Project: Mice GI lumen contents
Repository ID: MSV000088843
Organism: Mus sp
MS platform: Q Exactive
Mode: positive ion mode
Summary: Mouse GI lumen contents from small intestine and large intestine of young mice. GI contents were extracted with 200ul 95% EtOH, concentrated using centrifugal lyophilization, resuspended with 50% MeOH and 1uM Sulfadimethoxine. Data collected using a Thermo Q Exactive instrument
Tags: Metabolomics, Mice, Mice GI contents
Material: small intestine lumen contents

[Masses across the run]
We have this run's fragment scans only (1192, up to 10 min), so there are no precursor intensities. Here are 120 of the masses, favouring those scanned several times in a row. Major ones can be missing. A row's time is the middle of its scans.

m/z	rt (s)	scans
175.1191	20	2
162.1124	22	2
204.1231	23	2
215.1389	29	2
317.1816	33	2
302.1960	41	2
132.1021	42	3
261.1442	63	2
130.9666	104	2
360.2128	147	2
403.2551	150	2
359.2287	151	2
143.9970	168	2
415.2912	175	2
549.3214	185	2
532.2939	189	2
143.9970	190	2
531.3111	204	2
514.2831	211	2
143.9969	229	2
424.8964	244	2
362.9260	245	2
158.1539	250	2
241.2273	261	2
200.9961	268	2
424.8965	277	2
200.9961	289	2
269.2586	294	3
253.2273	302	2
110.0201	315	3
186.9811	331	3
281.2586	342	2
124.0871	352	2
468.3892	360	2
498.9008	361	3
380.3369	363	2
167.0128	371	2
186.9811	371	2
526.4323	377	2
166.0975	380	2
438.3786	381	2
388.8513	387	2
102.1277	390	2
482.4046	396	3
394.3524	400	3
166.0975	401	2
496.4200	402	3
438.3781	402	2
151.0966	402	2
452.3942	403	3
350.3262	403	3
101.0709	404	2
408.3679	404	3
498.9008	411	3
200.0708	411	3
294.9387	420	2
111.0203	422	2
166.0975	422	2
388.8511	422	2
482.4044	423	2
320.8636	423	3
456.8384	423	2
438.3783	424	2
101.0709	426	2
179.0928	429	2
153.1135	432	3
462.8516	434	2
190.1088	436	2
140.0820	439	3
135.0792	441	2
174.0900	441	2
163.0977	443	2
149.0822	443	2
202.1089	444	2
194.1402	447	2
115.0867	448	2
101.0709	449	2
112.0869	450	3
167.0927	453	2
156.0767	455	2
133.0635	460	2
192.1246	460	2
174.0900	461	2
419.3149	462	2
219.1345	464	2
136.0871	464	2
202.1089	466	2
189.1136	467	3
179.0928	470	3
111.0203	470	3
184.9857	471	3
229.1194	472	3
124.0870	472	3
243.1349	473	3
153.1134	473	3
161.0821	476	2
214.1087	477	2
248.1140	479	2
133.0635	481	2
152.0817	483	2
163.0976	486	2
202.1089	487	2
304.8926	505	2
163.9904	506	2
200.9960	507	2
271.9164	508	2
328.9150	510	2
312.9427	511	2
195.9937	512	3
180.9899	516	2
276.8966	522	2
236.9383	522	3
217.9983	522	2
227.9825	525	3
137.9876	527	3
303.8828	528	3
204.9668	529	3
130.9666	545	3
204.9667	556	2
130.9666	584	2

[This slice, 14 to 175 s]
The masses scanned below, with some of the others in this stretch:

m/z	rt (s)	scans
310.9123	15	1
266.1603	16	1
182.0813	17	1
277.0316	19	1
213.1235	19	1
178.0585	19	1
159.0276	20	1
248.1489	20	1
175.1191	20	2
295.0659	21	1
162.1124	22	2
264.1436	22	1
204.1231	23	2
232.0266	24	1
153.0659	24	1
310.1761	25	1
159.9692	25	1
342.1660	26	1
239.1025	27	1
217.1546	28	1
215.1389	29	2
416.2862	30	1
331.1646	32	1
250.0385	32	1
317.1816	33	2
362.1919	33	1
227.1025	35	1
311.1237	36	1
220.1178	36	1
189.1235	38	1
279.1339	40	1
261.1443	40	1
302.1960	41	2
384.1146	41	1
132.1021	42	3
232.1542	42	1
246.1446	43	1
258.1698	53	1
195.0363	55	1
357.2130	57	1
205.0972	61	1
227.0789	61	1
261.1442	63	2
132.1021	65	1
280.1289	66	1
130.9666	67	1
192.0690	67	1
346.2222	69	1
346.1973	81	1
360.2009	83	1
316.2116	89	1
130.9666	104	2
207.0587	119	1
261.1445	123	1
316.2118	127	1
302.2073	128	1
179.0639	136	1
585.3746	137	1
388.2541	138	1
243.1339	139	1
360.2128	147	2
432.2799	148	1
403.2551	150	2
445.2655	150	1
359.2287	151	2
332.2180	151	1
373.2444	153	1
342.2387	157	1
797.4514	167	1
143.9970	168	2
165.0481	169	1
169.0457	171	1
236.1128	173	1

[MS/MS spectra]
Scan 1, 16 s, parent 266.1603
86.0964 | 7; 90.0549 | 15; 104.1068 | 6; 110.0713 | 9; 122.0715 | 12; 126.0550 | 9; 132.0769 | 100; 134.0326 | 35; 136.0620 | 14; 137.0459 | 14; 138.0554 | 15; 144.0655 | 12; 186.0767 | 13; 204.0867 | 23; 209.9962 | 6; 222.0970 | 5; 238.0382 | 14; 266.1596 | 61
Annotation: Small ions: 137.0459 C5H5N4O+, 136.0620 C5H6N5+, 122.0715 C6H8N3+, 110.0713 C5H8N3+, 104.1068 C5H14NO+, 90.0549 C3H8NO2+, 86.0964 C5H12N+. No formula scored well. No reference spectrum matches.

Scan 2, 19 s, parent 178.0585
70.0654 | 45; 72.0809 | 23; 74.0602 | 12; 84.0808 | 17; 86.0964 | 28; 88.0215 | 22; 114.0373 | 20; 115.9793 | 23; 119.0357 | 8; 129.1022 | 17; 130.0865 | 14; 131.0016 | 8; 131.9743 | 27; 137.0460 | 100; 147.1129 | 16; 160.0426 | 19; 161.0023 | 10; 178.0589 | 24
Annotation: Composition C6H9N3NaO2+; not identified further. This ion alone may not settle the call. Much of the strong signal is not assigned to this ion.

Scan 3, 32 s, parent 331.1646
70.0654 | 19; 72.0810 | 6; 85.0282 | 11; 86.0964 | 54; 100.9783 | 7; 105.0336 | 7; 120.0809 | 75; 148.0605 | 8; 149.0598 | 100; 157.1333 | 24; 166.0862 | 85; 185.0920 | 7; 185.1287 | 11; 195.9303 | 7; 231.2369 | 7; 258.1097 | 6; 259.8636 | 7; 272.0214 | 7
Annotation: Tentative composition C18H23N2O4+.
Peaks: 185.1287 C9H17N2O2+; 185.0920 C8H13N2O3+; 166.0862 C9H12NO2+; 157.1333 C8H17N2O+; 149.0598 C9H9O2+; 148.0605 C5H10NO4+; 120.0809 C8H10N+; 105.0336 C7H5O+; 86.0964 C5H12N+; 85.0282 C4H5O2+; 72.0810 C4H10N+; 70.0654 C4H8N+

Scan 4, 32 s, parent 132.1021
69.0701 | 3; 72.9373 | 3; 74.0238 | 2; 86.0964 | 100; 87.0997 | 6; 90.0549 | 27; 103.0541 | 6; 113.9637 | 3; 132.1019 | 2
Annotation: Composition C6H14NO2+; not identified further. Likely class: Carboxylic acids and derivatives. Possibly formed in the source.
Peaks: 132.1019 C6H14NO2+ (precursor); 90.0549 C3H8NO2+ (C3H6 lost); 86.0964 C5H12N+ (CH2O2 lost)

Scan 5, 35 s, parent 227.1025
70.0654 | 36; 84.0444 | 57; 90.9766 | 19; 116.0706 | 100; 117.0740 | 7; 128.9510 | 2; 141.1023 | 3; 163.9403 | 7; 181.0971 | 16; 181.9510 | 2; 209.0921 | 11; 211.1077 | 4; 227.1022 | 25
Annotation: Neutral formula C10H14N2O4 ([M+H]+); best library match PyroGlu-Pro, SMILES O=C1CCC(C(=O)N2CCCC2C(=O)O)N1. Belongs to Carboxylic acids and derivatives.
Peaks: 227.1022 C10H15N2O4+ (precursor); 209.0921 C10H13N2O3+ (H2O lost); 181.0971 C9H13N2O2+ (CH2O2 lost); 116.0706 C5H10NO2+; 84.0444 C4H6NO+ from *C1CCC(=O)N1; 70.0654 C4H8N+ pyrrolinium (proline/pyrrolidine immonium)

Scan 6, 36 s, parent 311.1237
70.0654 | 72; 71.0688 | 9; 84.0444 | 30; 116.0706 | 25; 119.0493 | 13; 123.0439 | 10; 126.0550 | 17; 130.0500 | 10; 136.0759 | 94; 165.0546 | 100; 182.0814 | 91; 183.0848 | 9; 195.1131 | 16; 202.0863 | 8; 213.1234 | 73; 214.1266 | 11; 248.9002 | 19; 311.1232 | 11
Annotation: C14H18N2O6, [M+H]+: Glutamyltyrosine or an isomer (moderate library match). NC(CCC(O)=NC(Cc1ccc(O)cc1)C(=O)O)C(=O)O.
Peaks: 311.1232 C14H19N2O6+ (precursor); 202.0863 C12H12NO2+; 182.0814 C9H12NO3+; 165.0546 C9H9O3+; 136.0759 C8H10NO+; 130.0500 C5H8NO3+; 123.0439 C7H7O2+; 119.0493 C8H7O+; 84.0444 C4H6NO+

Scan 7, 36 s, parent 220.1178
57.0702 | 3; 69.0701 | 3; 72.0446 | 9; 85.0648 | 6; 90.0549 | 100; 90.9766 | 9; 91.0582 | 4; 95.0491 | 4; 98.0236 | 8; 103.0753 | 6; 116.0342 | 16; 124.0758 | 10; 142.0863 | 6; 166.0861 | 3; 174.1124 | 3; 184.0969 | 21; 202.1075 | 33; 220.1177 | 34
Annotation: [M+H]+ of pantothenic acid (C9H17NO5); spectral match. CC(C)(CO)C(O)C(=O)NCCC(=O)O.
Peaks: 220.1177 C9H18NO5+ (precursor); 202.1075 C9H16NO4+ (H2O lost); 184.0969 C9H14NO3+ (2 H2O lost); 174.1124 C8H16NO3+ (CH2O2 lost); 166.0861 C9H12NO2+ (3 H2O lost); 142.0863 C7H12NO2+ (C2H6O3 lost); 124.0758 C7H10NO+; 116.0342 C4H6NO3+ from *C(=O)NCCC(=O)O; 103.0753 C5H11O2+ from *C(O)C(C)(C)CO; 98.0236 C4H4NO2+; 95.0491 C6H7O+; 90.0549 C3H8NO2+; 85.0648 C5H9O+; 72.0446 C3H6NO+; 69.0701 C5H9+; 57.0702 C4H9+

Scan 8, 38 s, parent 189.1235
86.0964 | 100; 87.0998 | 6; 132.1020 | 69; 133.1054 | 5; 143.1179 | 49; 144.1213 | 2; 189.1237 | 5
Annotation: Likely formula C8H16N2O3 ([M+H]+, ion C8H17N2O3+).
Possible structures for C8H16N2O3 [M+H]+ (probability): Gly-Ile, CCC(C)C(NC(=O)CN)C(=O)O 15%; Gly-Leu, CC(C)CC(NC(=O)CN)C(=O)O 12%; something else 73%
Peaks: 189.1237 C8H17N2O3+ (precursor); 143.1179 C7H15N2O+ (CH2O2 lost); 132.1020 C6H14NO2+ (C2H3NO lost); 86.0964 C5H12N+

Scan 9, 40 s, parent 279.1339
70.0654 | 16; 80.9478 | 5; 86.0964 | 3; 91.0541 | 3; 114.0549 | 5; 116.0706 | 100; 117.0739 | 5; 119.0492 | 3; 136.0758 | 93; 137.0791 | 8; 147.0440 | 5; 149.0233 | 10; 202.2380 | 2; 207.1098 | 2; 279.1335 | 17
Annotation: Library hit: tyrosyl-proline; C14H18N2O4; [M+H]+; NC(Cc1ccc(O)cc1)C(=O)N1CCCC1C(=O)O. Belongs to Carboxylic acids and derivatives.
Peaks: 279.1335 C14H19N2O4+ (precursor); 149.0233 C8H5O3+; 147.0440 C9H7O2+; 136.0758 C8H10NO+ tyrosine immonium; 119.0492 C8H7O+; 116.0706 C5H10NO2+ from *N1CCCC1C(=O)O; 114.0549 C5H8NO2+ from *N1CCCC1C(=O)O; 91.0541 C7H7+ benzyl/tropylium; 86.0964 C5H12N+; 70.0654 C4H8N+ pyrrolinium (proline/pyrrolidine immonium)

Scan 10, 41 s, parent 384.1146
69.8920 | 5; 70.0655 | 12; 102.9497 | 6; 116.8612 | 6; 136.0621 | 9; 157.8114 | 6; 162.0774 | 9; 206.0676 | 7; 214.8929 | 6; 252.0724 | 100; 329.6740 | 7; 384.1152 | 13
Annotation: [M+H]+ of C14H17N5O8, probably S-N6-succinyladenosine, O=C(O)CC(Nc1ncnc2c1ncn2C1OC(CO)C(O)C1O)C(=O)O.
Possible structures for C14H17N5O8 [M+H]+ (probability): S-N6-succinyladenosine, O=C(O)CC(Nc1ncnc2c1ncn2C1OC(CO)C(O)C1O)C(=O)O 89%; something else 11%
Peaks: 384.1152 C14H18N5O8+ (precursor); 252.0724 C9H10N5O4+ from *n1cnc2c(NC(CC(=O)O)C(=O)O)ncnc21; 206.0676 C8H8N5O2+; 162.0774 C7H8N5+; 136.0621 C5H6N5+ protonated adenine; 70.0655 C4H8N+

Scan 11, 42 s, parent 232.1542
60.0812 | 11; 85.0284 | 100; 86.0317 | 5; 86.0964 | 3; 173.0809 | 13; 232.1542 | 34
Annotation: Lipid CAR 4:0 (C11H21NO4, [M+H]+), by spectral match. Class: acylcarnitine.
Peaks: 232.1542 C11H22NO4+ (precursor); 173.0809 C8H13O4+ (C3H9N lost); 85.0284 C4H5O2+; 60.0812 C3H10N+

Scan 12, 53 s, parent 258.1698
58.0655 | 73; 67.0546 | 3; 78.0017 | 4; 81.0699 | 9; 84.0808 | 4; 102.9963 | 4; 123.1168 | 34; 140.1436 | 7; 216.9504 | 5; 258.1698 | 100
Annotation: Likely formula C13H23NO4 ([M+H]+, ion C13H24NO4+).
Possible structures for C13H23NO4 [M+H]+ (probability): 4-oxo-4-(2,2,6,6-tetramethylpiperidin-4-yl)oxybutanoic acid, CC1(C)CC(OC(=O)CCC(=O)O)CC(C)(C)N1 39%; COC(=O)CC(=O)OC1CC(C)(C)NC(C)(C)C1 7%; something else 54%
Peaks: 258.1698 C13H24NO4+ (precursor); 140.1436 C9H18N+; 123.1168 C9H15+; 84.0808 C5H10N+; 81.0699 C6H9+; 67.0546 C5H7+; 58.0655 C3H8N+

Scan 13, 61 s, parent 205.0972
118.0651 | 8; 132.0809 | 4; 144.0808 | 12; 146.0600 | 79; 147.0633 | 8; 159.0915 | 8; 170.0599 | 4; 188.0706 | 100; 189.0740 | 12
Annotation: Putatively Tryptophan (C11H12N2O2, [M+H]+): NC(Cc1c[nH]c2ccccc12)C(=O)O The isomer O=C(O)CNCc1c[nH]c2ccccc12 fits about as well. Class: Organoheterocyclic compounds > Indoles and derivatives.
Peaks: 188.0706 C11H10NO2+ (NH3 lost); 170.0599 C11H8NO+ (H2O + NH3 lost); 159.0915 C10H11N2+ (CH2O2 lost); 146.0600 C9H8NO+ (C2H5NO lost); 144.0808 C10H10N+ (CH3NO2 lost); 132.0809 C9H10N+ (C2H3NO2 lost); 118.0651 C8H8N+ (C3H5NO2 lost)

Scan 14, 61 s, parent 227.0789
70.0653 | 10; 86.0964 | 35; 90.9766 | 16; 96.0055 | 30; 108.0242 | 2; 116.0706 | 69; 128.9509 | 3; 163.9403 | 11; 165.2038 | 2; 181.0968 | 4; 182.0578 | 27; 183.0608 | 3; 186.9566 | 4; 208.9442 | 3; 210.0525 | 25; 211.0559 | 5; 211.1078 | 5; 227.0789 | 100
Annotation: Comes out with scan 13, and together they fit one molecule, C11H12N2O2, as [M+H]+ there and [M+Na]+ here. [M+Na]+ of C11H12N2O2; best candidate, uncertain: Tryptophan, NC(Cc1c[nH]c2ccccc12)C(=O)O.
Possible structures for C11H12N2O2 [M+Na]+ (probability): Tryptophan, NC(Cc1c[nH]c2ccccc12)C(=O)O 55%; something else 45%
Peaks: 227.0789 C11H12N2NaO2+ (precursor); 210.0525 C11H9NNaO2+ (NH3 lost); 182.0578 C10H9NNaO+ (CH3NO lost); 116.0706 C5H10NO2+; 96.0055 C2H3NNaO2+; 70.0653 C4H8N+

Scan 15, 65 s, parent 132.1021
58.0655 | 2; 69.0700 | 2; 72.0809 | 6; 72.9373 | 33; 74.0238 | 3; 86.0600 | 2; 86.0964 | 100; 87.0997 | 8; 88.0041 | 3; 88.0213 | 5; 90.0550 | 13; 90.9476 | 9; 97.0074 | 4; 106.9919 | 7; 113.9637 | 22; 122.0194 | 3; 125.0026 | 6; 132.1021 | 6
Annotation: Likely formula C6H13NO2 ([M+H]+, ion C6H14NO2+).
Possible structures for C6H13NO2 [M+H]+ (probability): Leucine, CC(C)CC(N)C(=O)O 29%; Isoleucine, CCC(C)C(N)C(=O)O 12%; Norleucine, CCCCC(N)C(=O)O 5%; something else 54%
Peaks: 132.1021 C6H14NO2+ (precursor); 90.0550 C3H8NO2+ (C3H6 lost); 86.0964 C5H12N+ (CH2O2 lost); 72.0809 C4H10N+ (C2H4O2 lost)

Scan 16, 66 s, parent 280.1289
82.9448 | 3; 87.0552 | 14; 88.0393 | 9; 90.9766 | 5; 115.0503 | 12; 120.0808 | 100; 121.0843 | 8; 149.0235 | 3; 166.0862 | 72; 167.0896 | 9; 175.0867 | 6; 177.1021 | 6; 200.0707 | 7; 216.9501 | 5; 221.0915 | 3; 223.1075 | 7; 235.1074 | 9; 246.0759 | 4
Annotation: [M+H]+ of C13H17N3O4; probably Gly-Gly-Phe, NCC(=O)NCC(=O)NC(Cc1ccccc1)C(=O)O or a near isomer. Likely class: Carboxylic acids and derivatives.
Peaks: 235.1074 C12H15N2O3+ (CH3NO lost); 223.1075 C11H15N2O3+ (C2H3NO lost); 200.0707 C12H10NO2+; 177.1021 C10H13N2O+; 175.0867 C10H11N2O+; 166.0862 C9H12NO2+; 120.0808 C8H10N+; 115.0503 C4H7N2O2+; 88.0393 C3H6NO2+; 87.0552 C3H7N2O+

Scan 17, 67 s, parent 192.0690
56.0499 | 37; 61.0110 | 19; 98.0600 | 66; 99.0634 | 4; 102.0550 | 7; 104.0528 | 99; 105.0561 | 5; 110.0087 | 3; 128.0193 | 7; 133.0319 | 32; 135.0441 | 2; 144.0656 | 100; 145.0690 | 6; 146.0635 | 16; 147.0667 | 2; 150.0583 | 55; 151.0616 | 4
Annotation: N-acetyl-dl-methionine, C7H13NO3S, [M+H]+, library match (level 2). SMILES CSCCC(NC(C)=O)C(=O)O The isomer CCCC(=O)NC(CS)C(=O)O fits about as well. Compound class: Organic acids and derivatives > Carboxylic acids and derivatives.
Peaks: 150.0583 C5H12NO2S+ (C2H2O lost); 146.0635 C6H12NOS+ (CH2O2 lost); 144.0656 C6H10NO3+ (CH4S lost); 133.0319 C5H9O2S+ (C2H5NO lost); 104.0528 C4H10NS+ (C3H4O3 lost); 102.0550 C4H8NO2+ (C3H6OS lost); 98.0600 C5H8NO+ (C2H6O2S lost); 61.0110 C2H5S+; 56.0499 C3H6N+

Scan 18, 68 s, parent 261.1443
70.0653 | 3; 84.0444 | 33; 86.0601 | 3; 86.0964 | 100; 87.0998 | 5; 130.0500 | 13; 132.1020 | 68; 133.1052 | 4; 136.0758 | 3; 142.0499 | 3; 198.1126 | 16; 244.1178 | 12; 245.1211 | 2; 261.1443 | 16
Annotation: Neutral formula C11H20N2O5 ([M+H]+); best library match gamma-Glutamylleucine, SMILES CC(C)CC(NC(=O)CCC(N)C(=O)O)C(=O)O. Regioisomers cannot be ruled out by MS2. Compound class: Organic acids and derivatives > Carboxylic acids and derivatives.
Peaks: 261.1443 C11H21N2O5+ (precursor); 244.1178 C11H18NO5+ (NH3 lost); 198.1126 C10H16NO3+ (CH5NO2 lost); 142.0499 C6H8NO3+; 132.1020 C6H14NO2+; 130.0500 C5H8NO3+; 86.0964 C5H12N+; 86.0601 C4H8NO+; 84.0444 C4H6NO+

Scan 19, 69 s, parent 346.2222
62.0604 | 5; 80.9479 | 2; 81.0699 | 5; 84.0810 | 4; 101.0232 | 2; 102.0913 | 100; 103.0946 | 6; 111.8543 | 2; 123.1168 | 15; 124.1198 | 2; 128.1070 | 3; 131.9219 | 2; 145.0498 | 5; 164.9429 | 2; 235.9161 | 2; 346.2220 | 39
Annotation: Likely formula C17H31NO6 ([M+H]+, ion C17H32NO6+).
Possible structures for C17H31NO6 [M+H]+ (probability): CC1(C)CC(OC(=O)CCC(=O)OCCO)CC(C)(C)N1CCO (in silico) 16%; CC1(C)CC(OCCOC(=O)CCC(=O)O)CC(C)(C)N1CCO (in silico) 5%; something else 79%
Peaks: 346.2220 C17H32NO6+ (precursor); 145.0498 C6H9O4+; 123.1168 C9H15+; 102.0913 C5H12NO+; 84.0810 C5H10N+; 81.0699 C6H9+; 62.0604 C2H8NO+

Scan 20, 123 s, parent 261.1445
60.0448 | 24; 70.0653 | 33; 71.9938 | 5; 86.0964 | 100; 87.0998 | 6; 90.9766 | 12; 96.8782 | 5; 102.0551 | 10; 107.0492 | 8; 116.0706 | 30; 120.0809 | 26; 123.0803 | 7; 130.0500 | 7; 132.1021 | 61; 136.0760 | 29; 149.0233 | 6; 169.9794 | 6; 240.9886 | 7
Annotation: Likely formula C11H20N2O5 ([M+H]+, ion C11H21N2O5+).
Peaks: 136.0760 C8H10NO+; 132.1021 C6H14NO2+; 130.0500 C5H8NO3+; 123.0803 C8H11O+; 120.0809 C8H10N+; 116.0706 C5H10NO2+; 107.0492 C7H7O+; 102.0551 C4H8NO2+; 86.0964 C5H12N+; 70.0653 C4H8N+; 60.0448 C2H6NO+

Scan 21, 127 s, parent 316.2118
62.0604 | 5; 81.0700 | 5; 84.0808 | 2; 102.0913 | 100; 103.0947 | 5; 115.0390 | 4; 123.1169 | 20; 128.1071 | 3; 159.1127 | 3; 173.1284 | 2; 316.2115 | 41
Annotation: Likely formula C16H29NO5 ([M+H]+, ion C16H30NO5+). Likely class: Fatty Acyls.
Possible structures for C16H29NO5 [M+H]+ (probability): COC(=O)CCC(=O)OCCN1C(C)(C)CC(O)CC1(C)C 11%; CC1(C)CC(OC(=O)CCCC(=O)O)CC(C)(C)N1CCO (in silico) 3%; COC(=O)CCC(=O)OC1CC(C)(C)N(CCO)C(C)(C)C1 (in silico) 3%; something else 83%
Peaks: 316.2115 C16H30NO5+ (precursor); 123.1169 C9H15+; 115.0390 C5H7O3+; 102.0913 C5H12NO+; 81.0700 C6H9+; 62.0604 C2H8NO+

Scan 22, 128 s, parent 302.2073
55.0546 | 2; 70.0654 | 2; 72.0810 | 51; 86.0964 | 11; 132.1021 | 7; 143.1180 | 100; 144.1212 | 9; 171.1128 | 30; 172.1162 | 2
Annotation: Likely formula C14H27N3O4 ([M+H]+, ion C14H28N3O4+).
Possible structures for C14H27N3O4 [M+H]+ (probability): Ala-Val-Ile, CCC(C)C(NC(=O)C(NC(=O)C(C)N)C(C)C)C(=O)O 18%; Ala-Val-Leu, CC(C)CC(NC(=O)C(NC(=O)C(C)N)C(C)C)C(=O)O 12%; something else 70%
Peaks: 171.1128 C8H15N2O2+; 143.1180 C7H15N2O+; 132.1021 C6H14NO2+; 86.0964 C5H12N+; 72.0810 C4H10N+

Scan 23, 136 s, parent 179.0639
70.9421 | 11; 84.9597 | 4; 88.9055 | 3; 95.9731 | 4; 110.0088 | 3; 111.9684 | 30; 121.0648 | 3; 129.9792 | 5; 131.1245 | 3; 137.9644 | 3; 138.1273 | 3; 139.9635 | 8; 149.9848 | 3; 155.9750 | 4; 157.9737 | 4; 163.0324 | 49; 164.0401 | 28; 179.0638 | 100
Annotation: No formula scored well. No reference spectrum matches.

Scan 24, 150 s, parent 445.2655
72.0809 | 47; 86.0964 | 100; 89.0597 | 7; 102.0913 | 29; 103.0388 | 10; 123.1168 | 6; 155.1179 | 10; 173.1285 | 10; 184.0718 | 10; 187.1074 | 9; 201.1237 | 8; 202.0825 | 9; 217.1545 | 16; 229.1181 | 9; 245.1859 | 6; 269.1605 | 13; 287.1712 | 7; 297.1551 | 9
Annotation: Likely formula C20H36N4O7 ([M+H]+, ion C20H37N4O7+).
Peaks: 297.1551 C13H21N4O4+; 287.1712 C12H23N4O4+; 245.1859 C12H25N2O3+; 229.1181 C10H17N2O4+; 217.1545 C10H21N2O3+; 202.0825 C7H12N3O4+; 201.1237 C9H17N2O3+; 187.1074 C8H15N2O3+; 184.0718 C7H10N3O3+; 173.1285 C8H17N2O2+; 155.1179 C8H15N2O+; 123.1168 C9H15+; 103.0388 C4H7O3+; 102.0913 C5H12NO+; 89.0597 C4H9O2+; 86.0964 C5H12N+; 72.0809 C4H10N+

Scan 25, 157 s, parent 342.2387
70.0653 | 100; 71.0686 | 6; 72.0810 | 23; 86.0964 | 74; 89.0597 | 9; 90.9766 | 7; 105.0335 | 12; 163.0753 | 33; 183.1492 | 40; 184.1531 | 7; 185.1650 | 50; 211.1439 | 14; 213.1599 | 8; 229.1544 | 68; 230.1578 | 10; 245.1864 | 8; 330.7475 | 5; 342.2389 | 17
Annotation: Tentative: diprotin A (C17H31N3O4, [M+H]+), CCC(C)C(N)C(=O)N1CCCC1C(=O)NC(C(=O)O)C(C)CC, or a close isomer.
Peaks: 342.2389 C17H32N3O4+ (precursor); 229.1544 C11H21N2O3+; 211.1439 C11H19N2O2+; 183.1492 C10H19N2O+; 163.0753 C10H11O2+; 105.0335 C7H5O+; 86.0964 C5H12N+; 72.0810 C4H10N+; 70.0653 C4H8N+

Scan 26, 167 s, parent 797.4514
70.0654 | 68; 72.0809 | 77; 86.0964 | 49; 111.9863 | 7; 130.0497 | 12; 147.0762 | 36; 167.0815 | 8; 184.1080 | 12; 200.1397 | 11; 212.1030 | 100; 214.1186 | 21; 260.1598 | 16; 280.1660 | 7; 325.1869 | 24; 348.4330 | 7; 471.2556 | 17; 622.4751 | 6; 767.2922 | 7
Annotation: Likely formula C35H60N10O11 ([M+H]+, ion C35H61N10O11+).
Peaks: 280.1660 C14H22N3O3+; 260.1598 C11H22N3O4+; 214.1186 C9H16N3O3+; 212.1030 C9H14N3O3+; 200.1397 C9H18N3O2+; 184.1080 C8H14N3O2+; 167.0815 C8H11N2O2+; 147.0762 C5H11N2O3+; 130.0497 C5H8NO3+; 86.0964 C5H12N+; 72.0809 C4H10N+; 70.0654 C4H8N+

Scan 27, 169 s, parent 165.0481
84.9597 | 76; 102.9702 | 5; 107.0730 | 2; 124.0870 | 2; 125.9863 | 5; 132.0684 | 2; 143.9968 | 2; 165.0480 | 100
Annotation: Tentative composition C8H9N2S+. This spectrum alone may not be enough to confirm it.

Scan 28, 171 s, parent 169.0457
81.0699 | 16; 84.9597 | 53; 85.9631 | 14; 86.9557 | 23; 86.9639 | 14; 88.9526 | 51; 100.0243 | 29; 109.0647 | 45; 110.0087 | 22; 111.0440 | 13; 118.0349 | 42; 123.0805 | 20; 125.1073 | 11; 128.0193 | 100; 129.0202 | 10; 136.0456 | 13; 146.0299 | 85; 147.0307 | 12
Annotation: No formula scored well. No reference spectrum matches.

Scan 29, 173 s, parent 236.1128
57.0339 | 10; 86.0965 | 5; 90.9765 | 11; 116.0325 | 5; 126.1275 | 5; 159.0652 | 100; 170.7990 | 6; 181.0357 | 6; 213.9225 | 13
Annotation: [M+NH4]+ of C9H14O6, probably triacetin, CC(=O)OCC(COC(C)=O)OC(C)=O.
Possible structures for C9H14O6 [M+NH4]+ (probability): triacetin, CC(=O)OCC(COC(C)=O)OC(C)=O 79%; something else 21%
Peaks: 159.0652 C7H11O4+ (C2H7NO2 lost); 57.0339 C3H5O+

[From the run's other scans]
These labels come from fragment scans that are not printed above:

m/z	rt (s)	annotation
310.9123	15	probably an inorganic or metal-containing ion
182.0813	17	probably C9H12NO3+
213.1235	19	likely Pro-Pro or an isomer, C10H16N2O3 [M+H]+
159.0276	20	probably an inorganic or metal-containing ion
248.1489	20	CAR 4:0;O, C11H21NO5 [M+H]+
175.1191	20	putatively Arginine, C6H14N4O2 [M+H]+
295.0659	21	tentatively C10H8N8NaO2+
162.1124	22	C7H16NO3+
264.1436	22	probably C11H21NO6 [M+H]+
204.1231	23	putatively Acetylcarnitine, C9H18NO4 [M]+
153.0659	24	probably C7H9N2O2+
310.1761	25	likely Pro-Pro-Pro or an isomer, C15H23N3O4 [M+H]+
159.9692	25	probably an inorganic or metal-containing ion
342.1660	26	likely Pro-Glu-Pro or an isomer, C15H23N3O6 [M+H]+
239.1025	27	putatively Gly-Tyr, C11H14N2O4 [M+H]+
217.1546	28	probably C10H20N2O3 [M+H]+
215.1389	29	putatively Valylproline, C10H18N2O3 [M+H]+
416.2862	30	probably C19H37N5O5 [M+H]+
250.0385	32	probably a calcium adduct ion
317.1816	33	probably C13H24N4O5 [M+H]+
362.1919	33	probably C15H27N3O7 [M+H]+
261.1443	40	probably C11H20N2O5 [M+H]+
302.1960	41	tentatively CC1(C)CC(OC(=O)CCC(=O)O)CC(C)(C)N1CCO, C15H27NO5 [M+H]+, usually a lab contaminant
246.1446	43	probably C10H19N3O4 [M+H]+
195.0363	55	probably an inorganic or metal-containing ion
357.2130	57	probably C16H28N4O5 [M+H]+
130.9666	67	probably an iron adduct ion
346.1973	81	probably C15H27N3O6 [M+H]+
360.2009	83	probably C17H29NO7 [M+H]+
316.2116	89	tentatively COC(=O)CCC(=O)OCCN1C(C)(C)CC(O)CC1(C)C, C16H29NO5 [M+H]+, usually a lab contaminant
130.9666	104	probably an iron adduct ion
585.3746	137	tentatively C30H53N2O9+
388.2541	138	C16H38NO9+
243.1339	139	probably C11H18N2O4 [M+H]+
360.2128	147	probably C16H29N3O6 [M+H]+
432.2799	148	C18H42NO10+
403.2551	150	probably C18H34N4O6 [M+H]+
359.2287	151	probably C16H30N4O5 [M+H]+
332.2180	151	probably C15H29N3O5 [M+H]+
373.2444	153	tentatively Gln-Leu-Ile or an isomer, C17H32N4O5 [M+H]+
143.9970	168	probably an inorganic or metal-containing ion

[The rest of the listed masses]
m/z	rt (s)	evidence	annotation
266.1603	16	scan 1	unknown
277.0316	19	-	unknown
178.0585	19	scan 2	probably C6H9N3NaO2+ (the spectrum may be mixed)
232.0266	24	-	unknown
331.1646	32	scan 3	tentatively C18H23N2O4+
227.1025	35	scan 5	putatively PyroGlu-Pro, C10H14N2O4 [M+H]+
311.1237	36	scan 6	tentatively Glutamyltyrosine or an isomer, C14H18N2O6 [M+H]+
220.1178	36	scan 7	putatively pantothenic acid, C9H17NO5 [M+H]+
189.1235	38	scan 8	probably C8H16N2O3 [M+H]+
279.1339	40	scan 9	putatively tyrosyl-proline, C14H18N2O4 [M+H]+
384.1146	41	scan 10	likely S-N6-succinyladenosine, C14H17N5O8 [M+H]+
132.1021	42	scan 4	C6H14NO2+
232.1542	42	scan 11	putatively CAR 4:0, C11H21NO4 [M+H]+
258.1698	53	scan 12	probably C13H23NO4 [M+H]+
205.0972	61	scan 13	putatively Tryptophan or an isomer, C11H12N2O2 [M+H]+
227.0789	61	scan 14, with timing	probably [M+Na]+ of the molecule that gives 205.0972 (putatively Tryptophan or an isomer)
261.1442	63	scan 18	putatively gamma-Glutamylleucine or an isomer, C11H20N2O5 [M+H]+
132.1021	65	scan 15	probably C6H13NO2 [M+H]+
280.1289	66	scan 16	likely Gly-Gly-Phe or an isomer, C13H17N3O4 [M+H]+
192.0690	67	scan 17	putatively N-acetyl-dl-methionine or an isomer, C7H13NO3S [M+H]+
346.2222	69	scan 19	probably C17H31NO6 [M+H]+
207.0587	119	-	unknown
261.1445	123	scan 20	probably C11H20N2O5 [M+H]+
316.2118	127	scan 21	probably C16H29NO5 [M+H]+
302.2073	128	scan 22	probably C14H27N3O4 [M+H]+
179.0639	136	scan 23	unknown
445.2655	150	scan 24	probably C20H36N4O7 [M+H]+
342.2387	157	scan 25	tentatively diprotin A or an isomer, C17H31N3O4 [M+H]+
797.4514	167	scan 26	probably C35H60N10O11 [M+H]+
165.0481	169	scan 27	tentatively C8H9N2S+
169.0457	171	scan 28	unknown
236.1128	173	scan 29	likely triacetin, C9H14O6 [M+NH4]+

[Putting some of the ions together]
- At 61 s, 2 masses probably come from one molecule, putatively Tryptophan or an isomer (C11H12N2O2): 205.0972 [M+H]+ and 227.0789 [M+Na]+.